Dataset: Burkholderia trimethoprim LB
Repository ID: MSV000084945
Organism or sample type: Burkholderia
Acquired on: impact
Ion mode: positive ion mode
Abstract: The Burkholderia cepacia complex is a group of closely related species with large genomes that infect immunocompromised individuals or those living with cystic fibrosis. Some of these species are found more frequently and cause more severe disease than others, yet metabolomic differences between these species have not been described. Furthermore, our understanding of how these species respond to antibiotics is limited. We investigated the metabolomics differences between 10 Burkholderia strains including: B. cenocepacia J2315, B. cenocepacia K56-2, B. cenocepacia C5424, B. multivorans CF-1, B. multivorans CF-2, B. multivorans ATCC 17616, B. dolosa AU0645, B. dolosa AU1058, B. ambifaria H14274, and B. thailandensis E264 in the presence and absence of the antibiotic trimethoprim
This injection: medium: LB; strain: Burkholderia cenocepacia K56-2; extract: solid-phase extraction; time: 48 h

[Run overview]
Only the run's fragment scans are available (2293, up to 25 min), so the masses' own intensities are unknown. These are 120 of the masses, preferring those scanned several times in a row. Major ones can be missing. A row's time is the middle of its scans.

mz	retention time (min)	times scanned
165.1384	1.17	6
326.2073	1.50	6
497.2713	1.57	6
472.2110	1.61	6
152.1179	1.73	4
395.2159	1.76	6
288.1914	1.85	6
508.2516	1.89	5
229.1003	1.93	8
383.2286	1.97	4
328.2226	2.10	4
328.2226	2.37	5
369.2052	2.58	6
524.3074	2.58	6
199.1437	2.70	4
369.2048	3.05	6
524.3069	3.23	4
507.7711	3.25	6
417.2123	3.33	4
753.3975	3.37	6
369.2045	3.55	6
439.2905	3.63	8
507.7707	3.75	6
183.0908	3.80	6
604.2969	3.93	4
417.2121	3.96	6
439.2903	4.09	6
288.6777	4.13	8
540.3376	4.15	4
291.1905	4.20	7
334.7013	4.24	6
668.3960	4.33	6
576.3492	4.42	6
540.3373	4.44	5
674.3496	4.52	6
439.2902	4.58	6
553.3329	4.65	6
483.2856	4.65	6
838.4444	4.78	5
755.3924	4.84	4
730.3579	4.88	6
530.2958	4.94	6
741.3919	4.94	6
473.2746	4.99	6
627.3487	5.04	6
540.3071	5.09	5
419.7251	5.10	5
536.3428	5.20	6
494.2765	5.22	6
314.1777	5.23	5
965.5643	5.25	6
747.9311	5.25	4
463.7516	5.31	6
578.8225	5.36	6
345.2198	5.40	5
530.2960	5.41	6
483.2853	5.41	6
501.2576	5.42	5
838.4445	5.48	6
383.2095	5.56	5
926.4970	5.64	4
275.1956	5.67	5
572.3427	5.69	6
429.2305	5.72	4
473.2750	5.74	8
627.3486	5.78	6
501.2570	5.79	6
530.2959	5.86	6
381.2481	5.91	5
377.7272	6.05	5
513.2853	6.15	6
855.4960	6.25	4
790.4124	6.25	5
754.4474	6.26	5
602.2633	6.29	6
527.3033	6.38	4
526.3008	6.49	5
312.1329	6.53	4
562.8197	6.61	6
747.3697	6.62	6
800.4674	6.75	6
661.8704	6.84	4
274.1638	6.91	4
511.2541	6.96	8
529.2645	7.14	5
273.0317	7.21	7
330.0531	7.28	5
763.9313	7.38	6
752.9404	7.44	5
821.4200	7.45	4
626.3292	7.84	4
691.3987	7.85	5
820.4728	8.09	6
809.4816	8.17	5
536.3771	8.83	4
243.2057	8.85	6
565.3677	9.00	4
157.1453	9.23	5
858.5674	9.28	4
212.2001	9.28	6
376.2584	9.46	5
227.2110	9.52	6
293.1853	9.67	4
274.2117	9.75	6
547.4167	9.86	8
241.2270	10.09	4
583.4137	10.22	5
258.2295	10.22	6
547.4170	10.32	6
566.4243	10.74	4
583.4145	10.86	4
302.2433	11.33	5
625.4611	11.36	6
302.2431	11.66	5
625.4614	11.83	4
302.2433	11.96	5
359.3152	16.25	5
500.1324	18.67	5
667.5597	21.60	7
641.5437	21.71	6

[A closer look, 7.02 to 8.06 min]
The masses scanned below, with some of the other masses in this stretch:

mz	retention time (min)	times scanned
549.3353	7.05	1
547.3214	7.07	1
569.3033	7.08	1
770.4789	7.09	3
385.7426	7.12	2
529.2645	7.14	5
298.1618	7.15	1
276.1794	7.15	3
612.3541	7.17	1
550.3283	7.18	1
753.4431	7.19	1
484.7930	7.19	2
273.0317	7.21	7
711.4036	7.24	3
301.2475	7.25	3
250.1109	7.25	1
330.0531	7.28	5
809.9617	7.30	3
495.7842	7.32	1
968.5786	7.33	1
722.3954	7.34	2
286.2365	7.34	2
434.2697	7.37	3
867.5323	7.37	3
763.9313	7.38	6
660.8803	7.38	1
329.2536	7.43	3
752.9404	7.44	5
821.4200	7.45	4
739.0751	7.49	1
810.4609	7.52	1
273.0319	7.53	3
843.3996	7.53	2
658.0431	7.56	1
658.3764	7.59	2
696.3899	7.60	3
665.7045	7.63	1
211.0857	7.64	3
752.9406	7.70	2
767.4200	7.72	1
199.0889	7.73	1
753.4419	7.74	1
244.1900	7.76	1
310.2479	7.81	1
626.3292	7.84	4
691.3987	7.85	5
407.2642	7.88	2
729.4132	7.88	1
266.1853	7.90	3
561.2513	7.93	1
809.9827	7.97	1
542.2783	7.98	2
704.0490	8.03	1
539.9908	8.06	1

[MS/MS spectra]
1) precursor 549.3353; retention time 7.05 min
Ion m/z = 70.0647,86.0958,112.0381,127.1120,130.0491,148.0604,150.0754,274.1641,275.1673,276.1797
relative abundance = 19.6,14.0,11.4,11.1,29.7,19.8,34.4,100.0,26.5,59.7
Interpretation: Ranked ion formulas (unconfirmed): C30H49N2O5S+, score 0.08. Low-mass fragments fit 130.0491 C5H8NO3+, 127.1120 C8H15O+, 112.0381 C5H6NO2+, 86.0958 C5H12N+, 70.0647 C4H8N+.

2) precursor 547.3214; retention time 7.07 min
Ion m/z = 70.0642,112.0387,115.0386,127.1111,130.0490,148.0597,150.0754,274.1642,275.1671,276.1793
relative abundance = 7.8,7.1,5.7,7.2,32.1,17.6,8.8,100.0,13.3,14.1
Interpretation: Best ion formula, uncertain: C26H47N2O10+. Confidence 0.83.
Peak formulas, by exact mass: 276.1793 = C13H26NO5+ | 274.1642 = C13H24NO5+ | 150.0754 = C5H12NO4+ | 148.0597 = C5H10NO4+ | 130.0490 = C5H8NO3+ | 127.1111 = C8H15O+ | 115.0386 = C5H7O3+ | 112.0387 = C5H6NO2+ | 70.0642 = C4H8N+

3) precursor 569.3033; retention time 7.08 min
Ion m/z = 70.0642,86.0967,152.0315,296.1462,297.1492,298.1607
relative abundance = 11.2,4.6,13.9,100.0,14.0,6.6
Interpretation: Best ion formula, uncertain: C26H46N2NaO10+. Another ion of the same compound would help confirm this. Confidence 0.81.
Peak formulas, by exact mass: 298.1607 = C13H25NNaO5+ | 152.0315 = C5H7NNaO3+ | 86.0967 = C5H12N+ | 70.0642 = C4H8N+

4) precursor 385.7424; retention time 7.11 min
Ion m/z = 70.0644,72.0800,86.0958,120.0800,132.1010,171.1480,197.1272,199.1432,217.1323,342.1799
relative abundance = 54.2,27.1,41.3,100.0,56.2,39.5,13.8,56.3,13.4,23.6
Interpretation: Low-mass fragments fit 120.0800 C8H10N+, 86.0958 C5H12N+, 72.0800 C4H10N+, 70.0644 C4H8N+.

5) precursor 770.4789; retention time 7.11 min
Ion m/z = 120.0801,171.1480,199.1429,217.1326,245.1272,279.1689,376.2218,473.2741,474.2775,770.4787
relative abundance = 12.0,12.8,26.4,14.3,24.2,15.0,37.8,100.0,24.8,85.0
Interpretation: Likely formula C40H63N7O8 ([M+H]+, ion C40H64N7O8+). Confidence 0.95. Class: Polypeptides.
Structure candidates for C40H63N7O8 [M+H]+, most likely first: CC(C)CC(NC(=O)C(Cc1ccccc1)NC(=O)C1CCCN1C(=O)C1CCCN1C(=O)C(NC(=O)C(NC(=O)C(N)C(C)C)C(C)C)C(C)C)C(=O)O (in silico) (15%) | none of these (85%)
Peak formulas, by exact mass: 770.4787 = C40H64N7O8+ (precursor) | 473.2741 = C25H37N4O5+ | 279.1689 = C15H23N2O3+ | 245.1272 = C14H17N2O2+ | 217.1326 = C13H17N2O+ | 199.1429 = C10H19N2O2+ | 171.1480 = C9H19N2O+ | 120.0801 = C8H10N+

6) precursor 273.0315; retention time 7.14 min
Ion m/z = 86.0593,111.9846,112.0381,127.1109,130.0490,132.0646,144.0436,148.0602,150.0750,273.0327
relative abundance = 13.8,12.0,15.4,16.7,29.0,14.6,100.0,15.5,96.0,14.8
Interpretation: [M+H]+ of C13H8N2O3S; best candidate, uncertain: Indolokine A5, O=C(O)c1csc(C(=O)c2c[nH]c3ccccc23)n1.

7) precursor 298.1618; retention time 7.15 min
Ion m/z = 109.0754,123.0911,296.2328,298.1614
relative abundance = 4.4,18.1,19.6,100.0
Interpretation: Best ion formula, uncertain: C13H25NNaO5+. Another ion of the same compound would help confirm this.

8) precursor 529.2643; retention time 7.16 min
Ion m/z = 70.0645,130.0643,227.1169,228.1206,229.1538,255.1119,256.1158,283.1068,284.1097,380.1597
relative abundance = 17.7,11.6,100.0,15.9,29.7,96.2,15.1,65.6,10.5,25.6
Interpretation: Best ion formula, uncertain: C27H37N4O7+. Another ion of the same compound would help confirm this. Confidence 0.55.
Peak formulas, by exact mass: 380.1597 = C21H22N3O4+ | 283.1068 = C16H15N2O3+ | 255.1119 = C15H15N2O2+ | 229.1538 = C11H21N2O3+ | 227.1169 = C14H15N2O+ | 130.0643 = C9H8N+ | 70.0645 = C4H8N+

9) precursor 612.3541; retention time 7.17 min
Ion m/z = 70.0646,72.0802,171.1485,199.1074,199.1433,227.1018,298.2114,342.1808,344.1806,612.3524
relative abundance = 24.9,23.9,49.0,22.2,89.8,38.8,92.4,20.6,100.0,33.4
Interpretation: Low-mass fragments fit 72.0802 C4H10N+, 70.0646 C4H8N+.

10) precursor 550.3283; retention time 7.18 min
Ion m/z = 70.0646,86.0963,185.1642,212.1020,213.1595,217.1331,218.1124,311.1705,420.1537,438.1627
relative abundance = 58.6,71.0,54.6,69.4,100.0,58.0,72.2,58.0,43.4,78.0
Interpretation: Low-mass fragments fit 86.0963 C5H12N+, 70.0646 C4H8N+.

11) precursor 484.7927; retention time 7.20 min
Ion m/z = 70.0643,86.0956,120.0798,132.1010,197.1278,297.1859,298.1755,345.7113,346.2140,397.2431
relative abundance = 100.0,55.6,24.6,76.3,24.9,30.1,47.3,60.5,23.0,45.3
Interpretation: Low-mass fragments fit 120.0798 C8H10N+, 86.0956 C5H12N+, 70.0643 C4H8N+.

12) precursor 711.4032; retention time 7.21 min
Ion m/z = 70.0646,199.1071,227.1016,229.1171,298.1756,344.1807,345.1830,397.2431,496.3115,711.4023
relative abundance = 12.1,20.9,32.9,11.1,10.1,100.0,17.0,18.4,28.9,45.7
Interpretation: Low-mass fragments fit 70.0646 C4H8N+.

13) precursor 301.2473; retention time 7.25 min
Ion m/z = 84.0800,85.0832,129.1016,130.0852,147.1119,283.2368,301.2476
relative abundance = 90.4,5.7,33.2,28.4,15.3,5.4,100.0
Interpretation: [M+H]+ of C16H32N2O3; best candidate, uncertain: Lys-C10:0, CCCCCCCCCC(=O)NC(CCCCN)C(=O)O. Confidence 0.66. Class: Carboxylic acids and derivatives.
Structure candidates for C16H32N2O3 [M+H]+, most likely first: Lys-C10:0, CCCCCCCCCC(=O)NC(CCCCN)C(=O)O (66%) | none of these (34%)
Peak formulas, by exact mass: 301.2476 = C16H33N2O3+ (precursor) | 283.2368 = C16H31N2O2+ loss of H2O | 147.1119 = C6H15N2O2+ | 130.0852 = C6H12NO2+ | 129.1016 = C6H13N2O+ | 84.0800 = C5H10N+

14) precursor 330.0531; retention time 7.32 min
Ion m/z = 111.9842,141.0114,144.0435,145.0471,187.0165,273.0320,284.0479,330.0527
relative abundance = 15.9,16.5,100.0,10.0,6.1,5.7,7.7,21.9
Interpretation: [M+H]+ of C15H11N3O4S, probably Indolokine A3, O=C(O)CNC(=O)c1csc(C(=O)c2c[nH]c3ccccc23)n1. Confidence 0.79. Class: Carboxylic acids and derivatives.
Structure candidates for C15H11N3O4S [M+H]+, most likely first: Indolokine A3, O=C(O)CNC(=O)c1csc(C(=O)c2c[nH]c3ccccc23)n1 (79%) | none of these (21%)
Peak formulas, by exact mass: 330.0527 = C15H12N3O4S+ (precursor) | 284.0479 = C14H10N3O2S+ loss of CH2O2 | 273.0320 = C13H9N2O3S+ loss of C2H3NO | 144.0435 = C9H6NO+ (*C(=O)c1c[nH]c2ccccc12) | 141.0114 = C5H5N2OS+ | 111.9842 = C4H2NOS+

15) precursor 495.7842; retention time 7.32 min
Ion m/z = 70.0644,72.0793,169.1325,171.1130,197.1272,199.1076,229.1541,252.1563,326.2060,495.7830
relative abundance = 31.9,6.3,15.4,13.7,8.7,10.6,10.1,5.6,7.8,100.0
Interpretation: Low-mass fragments fit 70.0644 C4H8N+.

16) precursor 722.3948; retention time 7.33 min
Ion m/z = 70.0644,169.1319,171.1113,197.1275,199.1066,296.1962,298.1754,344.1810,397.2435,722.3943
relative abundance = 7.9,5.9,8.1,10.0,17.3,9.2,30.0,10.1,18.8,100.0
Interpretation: Low-mass fragments fit 70.0644 C4H8N+.

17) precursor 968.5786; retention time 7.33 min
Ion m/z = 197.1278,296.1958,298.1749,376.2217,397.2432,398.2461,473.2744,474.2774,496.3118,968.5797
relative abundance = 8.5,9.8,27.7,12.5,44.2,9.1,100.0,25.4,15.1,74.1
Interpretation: [M+H]+ of C49H77N9O11; a weak lead is CC(C)CC(NC(=O)C(Cc1ccccc1)NC(=O)C1CCCN1C(=O)C1CCCN1C(=O)C(NC(=O)C(NC(=O)C(NC(=O)C1CCCN1C(=O)C(N)C(C)O)C(C)C)C(C)C)C(C)C)C(=O)O or something close to it. Confidence 0.50. Class: Polypeptides.
Structure candidates for C49H77N9O11 [M+H]+, most likely first: CC(C)CC(NC(=O)C(Cc1ccccc1)NC(=O)C1CCCN1C(=O)C1CCCN1C(=O)C(NC(=O)C(NC(=O)C(NC(=O)C1CCCN1C(=O)C(N)C(C)O)C(C)C)C(C)C)C(C)C)C(=O)O (38%) | none of these (62%)
Peak formulas, by exact mass: 968.5797 = C49H78N9O11+ (precursor) | 296.1958 = C15H26N3O3+ | 197.1278 = C10H17N2O2+

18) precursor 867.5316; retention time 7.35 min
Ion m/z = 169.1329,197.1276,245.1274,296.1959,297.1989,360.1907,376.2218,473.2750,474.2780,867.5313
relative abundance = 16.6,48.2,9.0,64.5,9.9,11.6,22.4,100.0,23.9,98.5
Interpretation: Best ion formula, uncertain: C45H71N8O9+. Confidence 0.66.
Peak formulas, by exact mass: 867.5313 = C45H71N8O9+ (precursor) | 296.1959 = C15H26N3O3+ | 245.1274 = C14H17N2O2+ | 197.1276 = C10H17N2O2+ | 169.1329 = C9H17N2O+

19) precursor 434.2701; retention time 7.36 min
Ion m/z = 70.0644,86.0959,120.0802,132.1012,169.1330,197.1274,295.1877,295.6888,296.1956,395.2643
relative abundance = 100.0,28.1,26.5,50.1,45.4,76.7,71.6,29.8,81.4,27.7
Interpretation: Low-mass fragments fit 169.1330 C9H17N2O+, 120.0802 C8H10N+, 86.0959 C5H12N+, 70.0644 C4H8N+.

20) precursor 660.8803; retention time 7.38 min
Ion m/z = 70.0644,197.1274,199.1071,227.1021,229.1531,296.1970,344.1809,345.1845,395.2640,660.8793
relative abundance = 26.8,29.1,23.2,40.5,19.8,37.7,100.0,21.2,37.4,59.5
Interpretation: Low-mass fragments fit 70.0644 C4H8N+.

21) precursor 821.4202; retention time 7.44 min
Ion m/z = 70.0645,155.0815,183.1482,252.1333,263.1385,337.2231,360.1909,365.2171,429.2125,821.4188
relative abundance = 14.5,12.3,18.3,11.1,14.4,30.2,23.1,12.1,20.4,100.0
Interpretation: Likely formula C41H56N8O10 ([M+H]+, ion C41H57N8O10+). This scan alone may not settle the call. Confidence 0.79.
Peak formulas, by exact mass: 821.4188 = C41H57N8O10+ (precursor) | 263.1385 = C14H19N2O3+ | 252.1333 = C12H18N3O3+ | 183.1482 = C10H19N2O+ | 155.0815 = C7H11N2O2+ | 70.0645 = C4H8N+

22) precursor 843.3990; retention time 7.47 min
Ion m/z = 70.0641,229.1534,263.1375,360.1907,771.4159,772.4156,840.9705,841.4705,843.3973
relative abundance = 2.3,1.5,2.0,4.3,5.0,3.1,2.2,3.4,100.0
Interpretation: Elutes with scan 21, and the two masses fit one molecule, C41H56N8O10, as [M+H]+ there and [M+Na]+ here. So this ion is probably C41H56N8NaO10+.
Peak formulas, by exact mass: 843.3973 = C41H56N8NaO10+ (precursor) | 263.1375 = C14H19N2O3+ | 229.1534 = C11H21N2O3+ | 70.0641 = C4H8N+

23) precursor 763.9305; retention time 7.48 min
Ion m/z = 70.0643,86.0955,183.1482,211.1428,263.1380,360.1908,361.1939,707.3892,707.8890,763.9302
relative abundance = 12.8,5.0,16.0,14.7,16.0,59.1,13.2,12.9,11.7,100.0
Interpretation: Low-mass fragments fit 86.0955 C5H12N+, 70.0643 C4H8N+.

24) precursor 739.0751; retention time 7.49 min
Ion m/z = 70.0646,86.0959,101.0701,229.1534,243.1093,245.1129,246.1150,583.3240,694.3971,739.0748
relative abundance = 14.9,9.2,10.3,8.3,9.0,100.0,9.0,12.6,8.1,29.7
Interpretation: Low-mass fragments fit 101.0701 C4H9N2O+, 86.0959 C5H12N+, 70.0646 C4H8N+.

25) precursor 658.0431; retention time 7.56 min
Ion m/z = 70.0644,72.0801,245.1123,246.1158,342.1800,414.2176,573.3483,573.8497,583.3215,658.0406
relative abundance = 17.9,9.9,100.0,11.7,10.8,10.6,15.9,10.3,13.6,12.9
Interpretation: Low-mass fragments fit 72.0801 C4H10N+, 70.0644 C4H8N+.

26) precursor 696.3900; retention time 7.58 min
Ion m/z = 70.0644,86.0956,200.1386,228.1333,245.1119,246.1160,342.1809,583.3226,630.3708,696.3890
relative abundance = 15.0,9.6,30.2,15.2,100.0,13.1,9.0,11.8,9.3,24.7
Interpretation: Best ion formula, uncertain: C32H54N7O10+. This scan alone may not settle the call. Confidence 0.65.
Peak formulas, by exact mass: 696.3890 = C32H54N7O10+ (precursor) | 228.1333 = C10H18N3O3+ | 200.1386 = C9H18N3O2+ | 86.0956 = C5H12N+ | 70.0644 = C4H8N+

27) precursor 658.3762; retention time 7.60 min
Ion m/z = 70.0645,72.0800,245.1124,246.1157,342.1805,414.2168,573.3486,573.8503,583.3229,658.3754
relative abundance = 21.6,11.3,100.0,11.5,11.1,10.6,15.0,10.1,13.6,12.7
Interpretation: Low-mass fragments fit 72.0800 C4H10N+, 70.0645 C4H8N+.

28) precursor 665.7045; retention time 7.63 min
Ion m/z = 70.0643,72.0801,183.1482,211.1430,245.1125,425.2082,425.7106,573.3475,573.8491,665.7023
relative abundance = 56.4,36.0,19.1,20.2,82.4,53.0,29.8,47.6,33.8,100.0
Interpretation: Low-mass fragments fit 72.0801 C4H10N+, 70.0643 C4H8N+.

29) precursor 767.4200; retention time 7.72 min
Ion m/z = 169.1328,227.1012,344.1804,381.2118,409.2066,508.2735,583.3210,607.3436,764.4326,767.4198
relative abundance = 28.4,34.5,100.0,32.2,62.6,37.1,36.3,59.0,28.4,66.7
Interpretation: Not annotated.

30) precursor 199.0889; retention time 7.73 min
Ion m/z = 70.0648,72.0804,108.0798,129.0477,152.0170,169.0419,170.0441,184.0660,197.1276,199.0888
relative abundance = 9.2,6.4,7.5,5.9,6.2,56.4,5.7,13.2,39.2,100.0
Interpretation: Likely formula C9H14N2OS ([M+H]+, ion C9H15N2OS+). Confidence 0.77.
Peak formulas, by exact mass: 199.0888 = C9H15N2OS+ (precursor) | 184.0660 = C8H12N2OS+• | 169.0419 = C7H9N2OS+ loss of C2H6 | 129.0477 = C5H9N2S+ loss of C4H6O | 108.0798 = C7H10N+ loss of C2H5NOS | 72.0804 = C4H10N+ | 70.0648 = C4H8N+

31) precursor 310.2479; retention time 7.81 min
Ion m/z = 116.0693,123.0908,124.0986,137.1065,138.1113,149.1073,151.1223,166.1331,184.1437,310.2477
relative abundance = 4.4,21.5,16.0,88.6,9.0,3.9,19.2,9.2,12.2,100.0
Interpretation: Ranked ion formulas (unconfirmed): C17H32N3O2+, score 0.71. The first would be C17H31N3O2 as [M+H]+. Under C17H32N3O2+: assigned product ions: 184.1437 C9H18N3O+, 166.1331 C9H16N3+, 151.1223 C9H15N2+, 149.1073 C9H13N2+, 137.1065 C8H13N2+, 123.0908 C7H11N2+, 116.0693 C5H10NO2+.

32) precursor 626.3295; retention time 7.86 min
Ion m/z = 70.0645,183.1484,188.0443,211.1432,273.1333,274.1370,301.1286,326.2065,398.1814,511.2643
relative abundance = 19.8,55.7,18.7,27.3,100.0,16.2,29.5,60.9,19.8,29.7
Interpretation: Likely formula C31H43N7O7 ([M+H]+, ion C31H44N7O7+). Confidence 0.75.
Peak formulas, by exact mass: 398.1814 = C20H24N5O4+ | 301.1286 = C15H17N4O3+ | 211.1432 = C11H19N2O2+ | 188.0443 = C9H6N3O2+ | 183.1484 = C10H19N2O+ | 70.0645 = C4H8N+

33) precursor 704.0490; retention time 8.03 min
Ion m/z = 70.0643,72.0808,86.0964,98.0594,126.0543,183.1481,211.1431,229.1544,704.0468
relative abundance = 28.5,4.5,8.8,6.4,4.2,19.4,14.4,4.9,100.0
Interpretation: Low-mass fragments fit 86.0964 C5H12N+, 72.0808 C4H10N+, 70.0643 C4H8N+.

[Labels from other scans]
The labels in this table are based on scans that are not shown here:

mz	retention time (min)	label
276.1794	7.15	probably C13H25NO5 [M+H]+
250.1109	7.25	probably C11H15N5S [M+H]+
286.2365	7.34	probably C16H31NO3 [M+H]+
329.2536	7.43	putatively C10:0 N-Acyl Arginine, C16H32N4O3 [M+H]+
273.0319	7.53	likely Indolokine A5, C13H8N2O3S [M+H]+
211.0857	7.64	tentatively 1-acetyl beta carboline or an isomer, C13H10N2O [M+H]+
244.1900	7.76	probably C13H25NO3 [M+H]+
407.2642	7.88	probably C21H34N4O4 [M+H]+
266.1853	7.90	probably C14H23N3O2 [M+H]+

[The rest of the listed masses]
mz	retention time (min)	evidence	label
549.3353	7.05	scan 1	unlabelled
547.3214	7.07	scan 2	tentatively C26H47N2O10+
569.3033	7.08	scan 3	tentatively C26H46N2NaO10+
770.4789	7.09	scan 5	probably C40H63N7O8 [M+H]+
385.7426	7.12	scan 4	unlabelled
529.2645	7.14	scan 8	tentatively C27H37N4O7+
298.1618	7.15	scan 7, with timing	probably [M+Na]+ of the molecule that gives 276.1794 (C13H25NO5)
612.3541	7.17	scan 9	unlabelled
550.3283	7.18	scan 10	unlabelled
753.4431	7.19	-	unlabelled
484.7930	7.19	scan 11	unlabelled
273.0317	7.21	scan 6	tentatively Indolokine A5, C13H8N2O3S [M+H]+
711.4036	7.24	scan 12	unlabelled
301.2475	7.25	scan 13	tentatively Lys-C10:0, C16H32N2O3 [M+H]+
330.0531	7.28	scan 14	likely Indolokine A3, C15H11N3O4S [M+H]+
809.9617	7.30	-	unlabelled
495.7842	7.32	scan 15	unlabelled
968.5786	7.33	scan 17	tentatively CC(C)CC(NC(=O)C(Cc1ccccc1)NC(=O)C1CCCN1C(=O)C1CCCN1C(=O)C(NC(=O)C(NC(=O)C(NC(=O)C1CCCN1C(=O)C(N)C(C)O)C(C)C)C(C)C)C(C)C)C(=O)O or an isomer, C49H77N9O11 [M+H]+
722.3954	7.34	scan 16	unlabelled
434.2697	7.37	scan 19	unlabelled
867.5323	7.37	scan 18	tentatively C45H71N8O9+
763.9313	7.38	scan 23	unlabelled
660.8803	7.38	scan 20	unlabelled
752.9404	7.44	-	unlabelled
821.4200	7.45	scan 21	probably C41H56N8O10 [M+H]+
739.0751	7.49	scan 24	unlabelled
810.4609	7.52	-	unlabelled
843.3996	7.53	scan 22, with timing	probably [M+Na]+ of the molecule that gives 821.4200 (C41H56N8O10)
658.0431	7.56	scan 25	unlabelled
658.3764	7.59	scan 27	unlabelled
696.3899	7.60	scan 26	tentatively C32H54N7O10+
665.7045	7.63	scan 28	unlabelled
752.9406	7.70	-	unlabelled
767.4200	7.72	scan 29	unlabelled
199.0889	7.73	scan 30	probably C9H14N2OS [M+H]+
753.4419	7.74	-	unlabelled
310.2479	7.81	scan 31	unlabelled
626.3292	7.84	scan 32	probably C31H43N7O7 [M+H]+
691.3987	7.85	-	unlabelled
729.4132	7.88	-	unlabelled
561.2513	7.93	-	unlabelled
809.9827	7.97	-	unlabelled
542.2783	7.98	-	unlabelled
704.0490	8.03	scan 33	unlabelled
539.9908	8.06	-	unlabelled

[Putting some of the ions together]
- At 7.15 min, 2 masses probably come from one molecule, C13H25NO5: 276.1794 [M+H]+ and 298.1618 [M+Na]+.
- At 7.45 min, 2 masses probably come from one molecule, C41H56N8O10: 821.4200 [M+H]+ and 843.3996 [M+Na]+.